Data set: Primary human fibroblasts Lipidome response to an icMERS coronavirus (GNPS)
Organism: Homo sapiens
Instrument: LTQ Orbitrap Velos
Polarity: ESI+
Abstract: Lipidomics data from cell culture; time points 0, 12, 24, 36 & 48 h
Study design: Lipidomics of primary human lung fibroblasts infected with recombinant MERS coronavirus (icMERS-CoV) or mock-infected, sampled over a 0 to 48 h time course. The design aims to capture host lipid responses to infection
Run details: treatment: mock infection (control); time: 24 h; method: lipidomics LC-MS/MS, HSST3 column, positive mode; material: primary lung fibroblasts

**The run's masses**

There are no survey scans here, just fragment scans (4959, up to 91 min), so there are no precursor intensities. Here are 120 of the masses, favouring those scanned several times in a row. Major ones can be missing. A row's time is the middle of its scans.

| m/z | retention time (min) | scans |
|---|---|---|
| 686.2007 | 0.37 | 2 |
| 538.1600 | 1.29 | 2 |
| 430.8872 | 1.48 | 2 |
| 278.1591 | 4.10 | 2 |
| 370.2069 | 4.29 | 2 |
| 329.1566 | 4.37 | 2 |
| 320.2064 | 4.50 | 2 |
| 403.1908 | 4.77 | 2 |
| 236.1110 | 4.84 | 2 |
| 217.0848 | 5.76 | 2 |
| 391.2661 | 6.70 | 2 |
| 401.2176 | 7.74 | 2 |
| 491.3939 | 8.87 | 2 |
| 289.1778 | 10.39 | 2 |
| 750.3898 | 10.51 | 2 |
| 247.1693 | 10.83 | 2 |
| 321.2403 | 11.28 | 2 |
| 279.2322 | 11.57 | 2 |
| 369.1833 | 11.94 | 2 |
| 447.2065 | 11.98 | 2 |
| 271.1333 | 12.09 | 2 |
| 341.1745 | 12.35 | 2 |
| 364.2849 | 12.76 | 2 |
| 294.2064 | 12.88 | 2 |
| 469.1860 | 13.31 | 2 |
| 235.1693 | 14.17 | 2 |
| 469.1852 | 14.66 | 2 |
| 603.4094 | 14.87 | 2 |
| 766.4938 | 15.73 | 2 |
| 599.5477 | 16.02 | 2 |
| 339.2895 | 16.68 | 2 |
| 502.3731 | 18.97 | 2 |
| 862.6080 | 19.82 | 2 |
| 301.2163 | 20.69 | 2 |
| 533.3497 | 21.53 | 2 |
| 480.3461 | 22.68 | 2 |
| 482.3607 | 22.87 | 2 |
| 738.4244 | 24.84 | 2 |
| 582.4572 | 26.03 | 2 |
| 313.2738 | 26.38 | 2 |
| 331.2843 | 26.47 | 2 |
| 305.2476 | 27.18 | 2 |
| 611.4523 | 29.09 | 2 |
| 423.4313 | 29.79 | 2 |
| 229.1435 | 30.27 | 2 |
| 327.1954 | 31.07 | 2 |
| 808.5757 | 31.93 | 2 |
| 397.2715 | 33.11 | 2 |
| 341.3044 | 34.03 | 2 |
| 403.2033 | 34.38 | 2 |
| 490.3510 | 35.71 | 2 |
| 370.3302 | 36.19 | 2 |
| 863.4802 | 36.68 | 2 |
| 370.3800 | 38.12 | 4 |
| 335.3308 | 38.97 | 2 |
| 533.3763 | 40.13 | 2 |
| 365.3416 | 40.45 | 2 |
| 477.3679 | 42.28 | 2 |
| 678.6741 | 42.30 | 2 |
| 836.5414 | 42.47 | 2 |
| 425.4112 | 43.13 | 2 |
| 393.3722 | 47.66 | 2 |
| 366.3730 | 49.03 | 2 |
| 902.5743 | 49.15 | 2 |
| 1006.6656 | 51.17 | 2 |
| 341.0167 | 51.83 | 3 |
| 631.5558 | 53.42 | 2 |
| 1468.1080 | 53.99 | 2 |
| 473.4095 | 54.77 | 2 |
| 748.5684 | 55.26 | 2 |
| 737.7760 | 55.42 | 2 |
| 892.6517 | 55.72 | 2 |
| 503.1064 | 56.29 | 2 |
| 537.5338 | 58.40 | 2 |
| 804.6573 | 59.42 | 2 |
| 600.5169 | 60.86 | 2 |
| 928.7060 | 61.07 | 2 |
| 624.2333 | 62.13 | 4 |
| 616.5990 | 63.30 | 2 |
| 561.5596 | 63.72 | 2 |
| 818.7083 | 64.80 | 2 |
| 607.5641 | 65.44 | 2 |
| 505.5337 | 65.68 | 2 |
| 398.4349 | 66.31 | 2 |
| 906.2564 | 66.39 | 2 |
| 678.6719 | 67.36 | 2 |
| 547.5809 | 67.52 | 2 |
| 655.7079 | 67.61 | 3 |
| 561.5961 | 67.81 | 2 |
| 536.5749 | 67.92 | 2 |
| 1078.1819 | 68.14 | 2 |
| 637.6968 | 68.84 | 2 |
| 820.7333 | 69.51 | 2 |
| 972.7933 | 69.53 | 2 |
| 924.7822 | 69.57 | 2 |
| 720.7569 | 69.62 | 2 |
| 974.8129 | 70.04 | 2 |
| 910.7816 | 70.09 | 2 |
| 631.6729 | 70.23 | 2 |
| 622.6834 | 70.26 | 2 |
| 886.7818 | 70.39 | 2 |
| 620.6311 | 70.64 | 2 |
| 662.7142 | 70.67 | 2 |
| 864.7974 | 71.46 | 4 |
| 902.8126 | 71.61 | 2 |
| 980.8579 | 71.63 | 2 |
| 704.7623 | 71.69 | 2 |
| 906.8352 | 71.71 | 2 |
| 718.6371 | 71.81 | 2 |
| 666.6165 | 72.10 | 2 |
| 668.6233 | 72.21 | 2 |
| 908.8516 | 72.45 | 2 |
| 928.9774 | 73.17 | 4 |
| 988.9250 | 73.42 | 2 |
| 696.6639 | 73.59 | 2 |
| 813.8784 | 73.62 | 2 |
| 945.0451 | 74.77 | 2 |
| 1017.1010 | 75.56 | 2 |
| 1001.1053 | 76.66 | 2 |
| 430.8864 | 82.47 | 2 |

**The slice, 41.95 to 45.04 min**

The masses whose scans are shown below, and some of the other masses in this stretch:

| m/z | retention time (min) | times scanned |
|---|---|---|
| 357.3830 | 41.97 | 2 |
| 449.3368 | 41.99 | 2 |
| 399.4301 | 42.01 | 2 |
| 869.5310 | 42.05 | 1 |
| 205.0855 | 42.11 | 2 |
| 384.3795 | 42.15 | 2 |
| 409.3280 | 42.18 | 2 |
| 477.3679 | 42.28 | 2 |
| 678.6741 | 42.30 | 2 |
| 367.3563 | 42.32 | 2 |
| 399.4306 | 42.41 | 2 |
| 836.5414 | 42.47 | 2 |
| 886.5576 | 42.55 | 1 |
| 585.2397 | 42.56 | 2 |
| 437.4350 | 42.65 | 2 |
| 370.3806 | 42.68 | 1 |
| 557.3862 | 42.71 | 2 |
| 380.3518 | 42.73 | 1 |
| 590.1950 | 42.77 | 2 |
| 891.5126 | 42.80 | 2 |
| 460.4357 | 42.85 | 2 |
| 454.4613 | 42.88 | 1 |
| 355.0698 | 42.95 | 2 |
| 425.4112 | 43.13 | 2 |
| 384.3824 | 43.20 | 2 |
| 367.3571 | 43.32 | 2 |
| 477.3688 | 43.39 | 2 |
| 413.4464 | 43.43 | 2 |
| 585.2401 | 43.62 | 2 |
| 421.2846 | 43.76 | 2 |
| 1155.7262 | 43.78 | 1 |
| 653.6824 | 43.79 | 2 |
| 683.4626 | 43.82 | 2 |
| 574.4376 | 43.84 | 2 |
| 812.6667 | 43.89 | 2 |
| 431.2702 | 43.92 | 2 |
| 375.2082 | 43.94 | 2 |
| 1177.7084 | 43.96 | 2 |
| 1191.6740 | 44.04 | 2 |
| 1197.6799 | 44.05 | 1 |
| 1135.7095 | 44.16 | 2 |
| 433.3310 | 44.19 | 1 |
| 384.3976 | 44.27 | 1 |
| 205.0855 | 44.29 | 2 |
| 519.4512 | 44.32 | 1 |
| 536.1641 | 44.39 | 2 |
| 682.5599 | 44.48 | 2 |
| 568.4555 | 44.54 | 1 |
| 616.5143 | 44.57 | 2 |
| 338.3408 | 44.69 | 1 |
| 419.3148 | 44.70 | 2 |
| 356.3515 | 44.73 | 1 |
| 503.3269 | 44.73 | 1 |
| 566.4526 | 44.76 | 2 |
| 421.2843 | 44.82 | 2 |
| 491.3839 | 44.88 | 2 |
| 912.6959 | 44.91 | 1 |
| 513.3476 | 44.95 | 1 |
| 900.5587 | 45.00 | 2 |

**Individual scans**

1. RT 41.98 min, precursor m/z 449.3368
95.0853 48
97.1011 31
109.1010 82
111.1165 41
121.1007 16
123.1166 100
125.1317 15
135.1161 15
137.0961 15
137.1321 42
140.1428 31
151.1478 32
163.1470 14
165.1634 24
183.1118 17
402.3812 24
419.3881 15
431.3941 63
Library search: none. Formula: undetermined. Small ions: 140.1428 C9H18N+, 125.1317 C9H17+, 111.1165 C8H15+, 97.1011 C7H13+.

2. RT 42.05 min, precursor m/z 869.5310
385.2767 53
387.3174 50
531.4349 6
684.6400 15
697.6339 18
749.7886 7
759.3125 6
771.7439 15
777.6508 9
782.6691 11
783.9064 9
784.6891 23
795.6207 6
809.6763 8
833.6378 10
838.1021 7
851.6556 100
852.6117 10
Ion formula probably C50H78O10P+. Another ion of the same compound would help confirm this. Much of the strong signal is not assigned to this ion.

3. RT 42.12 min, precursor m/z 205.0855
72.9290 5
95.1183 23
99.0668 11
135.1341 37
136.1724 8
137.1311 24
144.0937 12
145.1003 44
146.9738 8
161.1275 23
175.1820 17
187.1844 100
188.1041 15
The ion is C12H13O3+. A better scan would help confirm this. Much of the strong signal is not assigned to this ion.

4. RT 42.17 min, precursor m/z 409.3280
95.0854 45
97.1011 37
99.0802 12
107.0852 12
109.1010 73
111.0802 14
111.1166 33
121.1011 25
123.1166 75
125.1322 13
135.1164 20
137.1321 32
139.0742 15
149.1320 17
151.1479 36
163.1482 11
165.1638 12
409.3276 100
Formula only (level 4): ion C25H45O4+; adduct uncertain.
Assigned peaks:
95.0854: C7H11+
97.1011: C7H13+
99.0802: C6H11O+
107.0852: C8H11+
109.1010: C8H13+
111.0802: C7H11O+
111.1166: C8H15+
121.1011: C9H13+
123.1166: C9H15+
125.1322: C9H17+
135.1164: C10H15+
137.1321: C10H17+
139.0742: C8H11O2+
149.1320: C11H17+
151.1479: C11H19+
163.1482: C12H19+
165.1638: C12H21+
409.3276: C25H45O4+ (precursor)

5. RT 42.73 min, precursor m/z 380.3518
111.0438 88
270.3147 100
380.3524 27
C24H46NO2+; most likely C24H45NO2 as [M+H]+. No structure assigned. Confidence 0.92.
Chance of each structure for C24H45NO2 [M+H]+:
CCCCCCCCCCCCCCCCCCNCc1ccc(CO)o1 (in silico): 23%
none of these: 77%
Assigned peaks:
111.0438: C6H7O2+
270.3147: C18H40N+
380.3524: C24H46NO2+ (precursor)

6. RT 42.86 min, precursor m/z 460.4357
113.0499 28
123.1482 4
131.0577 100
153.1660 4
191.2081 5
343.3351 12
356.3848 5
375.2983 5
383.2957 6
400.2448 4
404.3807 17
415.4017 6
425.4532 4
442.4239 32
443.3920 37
Ion formula probably C27H58NO4+.

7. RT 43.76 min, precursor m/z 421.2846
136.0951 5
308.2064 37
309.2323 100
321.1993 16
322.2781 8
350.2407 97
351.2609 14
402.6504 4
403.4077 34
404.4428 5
Ion formula probably C27H37N2O2+. A better scan would help confirm this.

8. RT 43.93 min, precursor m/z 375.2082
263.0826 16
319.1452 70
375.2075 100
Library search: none. Candidate ion formulas, none certain: C24H27N2O2+ 0.13. Losses from the precursor: C4H8 to 319.1452.

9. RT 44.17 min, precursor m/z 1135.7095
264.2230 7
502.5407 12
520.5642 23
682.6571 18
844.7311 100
C57H103N2O20+; most likely C57H104N2O21 as [M+H-H2O]+. No structure assigned. A better scan would help confirm this. Confidence 0.75.
Chance of each structure for C57H104N2O21 [M+H-H2O]+:
GM3 d18:1/16:0, CCCCCCCCCCCCCC=CC(O)C(COC1OC(CO)C(OC2OC(CO)C(O)C(OC3(C(=O)O)CC(O)C(NC(C)=O)C(C(O)C(O)CO)O3)C2O)C(O)C1O)NC(=O)CCCCCCCCCCCCCCC: 21%
none of these: 79%

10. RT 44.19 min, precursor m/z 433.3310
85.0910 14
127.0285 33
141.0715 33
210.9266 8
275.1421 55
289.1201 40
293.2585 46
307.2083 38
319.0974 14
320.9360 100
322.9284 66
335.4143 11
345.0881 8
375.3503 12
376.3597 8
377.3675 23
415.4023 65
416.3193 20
Ion formula probably C27H45O4+. A better scan would help confirm this. Much of the strong signal is not assigned to this ion.

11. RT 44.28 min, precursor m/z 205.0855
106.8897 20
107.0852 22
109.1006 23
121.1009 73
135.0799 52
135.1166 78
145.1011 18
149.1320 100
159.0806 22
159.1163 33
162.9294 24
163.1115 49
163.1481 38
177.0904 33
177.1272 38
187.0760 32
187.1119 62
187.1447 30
The ion is C12H13O3+.

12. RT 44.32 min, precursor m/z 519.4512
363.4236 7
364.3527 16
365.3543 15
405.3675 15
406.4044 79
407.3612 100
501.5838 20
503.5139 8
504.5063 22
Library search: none. Candidate ion formulas, none certain: C32H59N2O3+ 0.23.

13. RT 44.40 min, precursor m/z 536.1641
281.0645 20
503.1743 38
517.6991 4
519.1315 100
Reads as siloxane background ion. A better scan would help confirm this. Confidence 0.93.

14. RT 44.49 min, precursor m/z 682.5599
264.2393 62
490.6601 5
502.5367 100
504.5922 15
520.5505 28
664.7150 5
Reads as inorganic or metal-containing ion. Confidence 0.80.

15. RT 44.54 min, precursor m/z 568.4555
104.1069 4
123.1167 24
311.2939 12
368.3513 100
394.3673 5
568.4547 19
C33H62NO6+; most likely C33H61NO6 as [M+H]+. No structure assigned. Confidence 0.82.
Chance of each structure for C33H61NO6 [M+H]+:
CCCCCCCCCCCCCCCCCC(=O)OCCN1C(C)(C)CC(OC(=O)CCC(=O)O)CC1(C)C (in silico): 21%
none of these: 79%
Assigned peaks:
104.1069: C5H14NO+
123.1167: C9H15+
311.2939: C20H39O2+
368.3513: C23H46NO2+
394.3673: C25H48NO2+
568.4547: C33H62NO6+ (precursor)

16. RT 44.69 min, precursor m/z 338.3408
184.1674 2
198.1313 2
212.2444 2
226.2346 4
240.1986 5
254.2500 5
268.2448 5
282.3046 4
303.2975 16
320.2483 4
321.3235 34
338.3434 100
Ion formula probably C22H44NO+. Another ion of the same compound would help confirm this.

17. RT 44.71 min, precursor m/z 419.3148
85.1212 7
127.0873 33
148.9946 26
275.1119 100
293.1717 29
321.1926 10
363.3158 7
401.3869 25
The ion is C26H43O4+. A better scan would help confirm this. Much of the strong signal is not assigned to this ion.

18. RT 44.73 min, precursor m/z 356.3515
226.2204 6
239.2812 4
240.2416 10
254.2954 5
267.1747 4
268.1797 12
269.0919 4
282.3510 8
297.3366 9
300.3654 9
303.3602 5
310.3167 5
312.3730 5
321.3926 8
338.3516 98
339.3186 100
Ion formula probably C22H46NO2+. A better scan would help confirm this.

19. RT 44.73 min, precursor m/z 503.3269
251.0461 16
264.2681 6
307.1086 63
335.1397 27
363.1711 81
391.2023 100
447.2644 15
Tentatively bis(2,4-ditert-butylphenyl) ethyl phosphate, CCOP(=O)(Oc1ccc(C(C)(C)C)cc1C(C)(C)C)Oc1ccc(C(C)(C)C)cc1C(C)(C)C or a related isomer (C30H47O4P, [M+H]+). Confidence 0.51. Likely class: Organic phosphoric acids and derivatives.
Chance of each structure for C30H47O4P [M+H]+:
bis(2,4-ditert-butylphenyl) ethyl phosphate, CCOP(=O)(Oc1ccc(C(C)(C)C)cc1C(C)(C)C)Oc1ccc(C(C)(C)C)cc1C(C)(C)C: 38%
none of these: 62%
Assigned peaks:
251.0461: C12H12O4P+
307.1086: C16H20O4P+
335.1397: C18H24O4P+
363.1711: C20H28O4P+
391.2023: C22H32O4P+
447.2644: C26H40O4P+ (loss of C4H8)

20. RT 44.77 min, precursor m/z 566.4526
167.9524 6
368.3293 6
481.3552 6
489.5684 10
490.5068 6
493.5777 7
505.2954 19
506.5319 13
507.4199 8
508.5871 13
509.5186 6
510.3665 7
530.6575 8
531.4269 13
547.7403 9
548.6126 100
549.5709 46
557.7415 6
The ion is C30H65NO6P+. A better scan would help confirm this.

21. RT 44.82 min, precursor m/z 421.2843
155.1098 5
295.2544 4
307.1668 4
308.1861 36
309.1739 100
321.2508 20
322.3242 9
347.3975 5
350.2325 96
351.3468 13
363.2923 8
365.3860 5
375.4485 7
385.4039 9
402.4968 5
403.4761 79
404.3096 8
C27H37N2O2+; most likely C27H36N2O2 as [M+H]+. No structure assigned. Confidence 0.75. Likely class: Anthracenes. A better scan would help confirm this.
Chance of each structure for C27H36N2O2 [M+H]+:
CCCCCCCCNc1ccc(NCCCCC)c2c1C(=O)c1ccccc1C2=O (in silico): 12%
CCCCC(CC)CNc1ccc(NCCC(C)C)c2c1C(=O)c1ccccc1C2=O: 9%
none of these: 79%
Assigned peaks:
307.1668: C21H23O2+
321.2508: C19H33N2O2+

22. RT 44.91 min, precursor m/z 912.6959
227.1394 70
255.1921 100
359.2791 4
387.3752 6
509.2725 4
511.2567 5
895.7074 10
Ion formula probably C48H98NO14+. A better scan would help confirm this. Much of the strong signal is not assigned to this ion.

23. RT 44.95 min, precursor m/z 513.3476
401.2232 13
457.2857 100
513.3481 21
Ion formula probably C32H50O3P+. Confidence 0.72.
Chance of each structure for C32H49O3P [M+H]+:
CC(C)COp1oc2c(C(C)(C)C)cc(C(C)(C)C)cc2c2cc(C(C)(C)C)cc(C(C)(C)C)c2o1: 12%
CCCCOp1oc2c(C(C)(C)C)cc(C(C)(C)C)cc2c2cc(C(C)(C)C)cc(C(C)(C)C)c2o1 (in silico): 8%
CC(C)COp1oc2c(CC(C)C)cc(CC(C)C)cc2c2cc(CC(C)C)cc(CC(C)C)c2o1: 4%
none of these: 76%
Assigned peaks:
401.2232: C24H34O3P+
457.2857: C28H42O3P+ (loss of C4H8)
513.3481: C32H50O3P+ (precursor)

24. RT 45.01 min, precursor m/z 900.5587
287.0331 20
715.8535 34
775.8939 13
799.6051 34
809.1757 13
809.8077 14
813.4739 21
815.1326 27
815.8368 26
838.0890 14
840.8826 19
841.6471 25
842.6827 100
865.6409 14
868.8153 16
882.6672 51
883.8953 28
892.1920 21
Ion formula probably C47H83NO13P+. Another ion of the same compound would help confirm this. Much of the strong signal is not assigned to this ion.

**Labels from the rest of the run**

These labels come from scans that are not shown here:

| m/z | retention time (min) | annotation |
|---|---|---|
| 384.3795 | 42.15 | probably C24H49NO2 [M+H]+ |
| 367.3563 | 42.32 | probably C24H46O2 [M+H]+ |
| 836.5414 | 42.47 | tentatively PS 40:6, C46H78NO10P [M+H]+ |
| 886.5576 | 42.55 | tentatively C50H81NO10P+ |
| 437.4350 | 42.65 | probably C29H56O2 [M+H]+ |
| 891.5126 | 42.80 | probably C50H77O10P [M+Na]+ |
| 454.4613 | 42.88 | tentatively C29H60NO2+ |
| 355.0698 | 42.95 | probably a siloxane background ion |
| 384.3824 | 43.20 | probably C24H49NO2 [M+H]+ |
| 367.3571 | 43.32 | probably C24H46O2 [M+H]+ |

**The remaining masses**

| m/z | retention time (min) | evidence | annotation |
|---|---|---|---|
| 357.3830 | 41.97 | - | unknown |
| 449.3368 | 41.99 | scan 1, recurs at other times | unknown (perhaps background, or a peak's tail) |
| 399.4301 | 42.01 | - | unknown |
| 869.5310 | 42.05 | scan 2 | tentatively C50H78O10P+ (the spectrum may be mixed) |
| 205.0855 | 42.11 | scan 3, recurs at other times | probably C12H13O3+ (the spectrum may be mixed) (perhaps background, or a peak's tail) |
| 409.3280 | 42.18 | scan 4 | C25H45O4+ |
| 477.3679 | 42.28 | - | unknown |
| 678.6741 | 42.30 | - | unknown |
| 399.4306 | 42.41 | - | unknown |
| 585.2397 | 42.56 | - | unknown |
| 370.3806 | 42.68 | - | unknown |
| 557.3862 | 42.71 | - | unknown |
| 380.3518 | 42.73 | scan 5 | probably C24H45NO2 [M+H]+ |
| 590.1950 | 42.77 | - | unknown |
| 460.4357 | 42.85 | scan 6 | tentatively C27H58NO4+ |
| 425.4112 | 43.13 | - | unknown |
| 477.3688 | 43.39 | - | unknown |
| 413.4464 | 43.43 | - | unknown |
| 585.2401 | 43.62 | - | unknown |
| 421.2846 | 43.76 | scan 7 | tentatively C27H37N2O2+ |
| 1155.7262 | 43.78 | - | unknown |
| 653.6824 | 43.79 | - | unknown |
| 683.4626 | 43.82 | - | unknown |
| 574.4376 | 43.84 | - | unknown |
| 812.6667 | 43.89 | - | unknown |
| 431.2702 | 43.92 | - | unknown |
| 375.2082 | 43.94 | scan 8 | unknown |
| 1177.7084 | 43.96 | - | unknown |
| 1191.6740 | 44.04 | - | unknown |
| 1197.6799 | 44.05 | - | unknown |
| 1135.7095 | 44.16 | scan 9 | probably C57H104N2O21 [M+H-H2O]+ |
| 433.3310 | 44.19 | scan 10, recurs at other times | tentatively C27H45O4+ (the spectrum may be mixed) (perhaps background, or a peak's tail) |
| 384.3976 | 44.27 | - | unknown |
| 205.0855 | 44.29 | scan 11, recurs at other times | probably C12H13O3+ (perhaps background, or a peak's tail) |
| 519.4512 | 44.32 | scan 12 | unknown |
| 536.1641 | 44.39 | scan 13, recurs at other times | probably a siloxane background ion (perhaps background, or a peak's tail) |
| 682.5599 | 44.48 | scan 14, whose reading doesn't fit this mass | unknown |
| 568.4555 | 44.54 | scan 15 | probably C33H61NO6 [M+H]+ |
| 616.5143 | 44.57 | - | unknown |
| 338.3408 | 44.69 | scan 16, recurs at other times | tentatively C22H44NO+ (perhaps background, or a peak's tail) |
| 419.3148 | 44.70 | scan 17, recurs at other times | probably C26H43O4+ (the spectrum may be mixed) (perhaps background, or a peak's tail) |
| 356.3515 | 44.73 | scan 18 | tentatively C22H46NO2+ |
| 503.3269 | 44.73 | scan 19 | tentatively bis(2,4-ditert-butylphenyl) ethyl phosphate or an isomer, C30H47O4P [M+H]+, usually a lab contaminant |
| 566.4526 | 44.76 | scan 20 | probably C30H65NO6P+ |
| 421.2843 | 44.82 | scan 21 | probably C27H36N2O2 [M+H]+ |
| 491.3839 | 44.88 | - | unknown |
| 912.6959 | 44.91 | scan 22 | tentatively C48H98NO14+ (the spectrum may be mixed) |
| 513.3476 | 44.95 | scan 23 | tentatively C32H50O3P+ |
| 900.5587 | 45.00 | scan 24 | tentatively C47H83NO13P+ (the spectrum may be mixed) |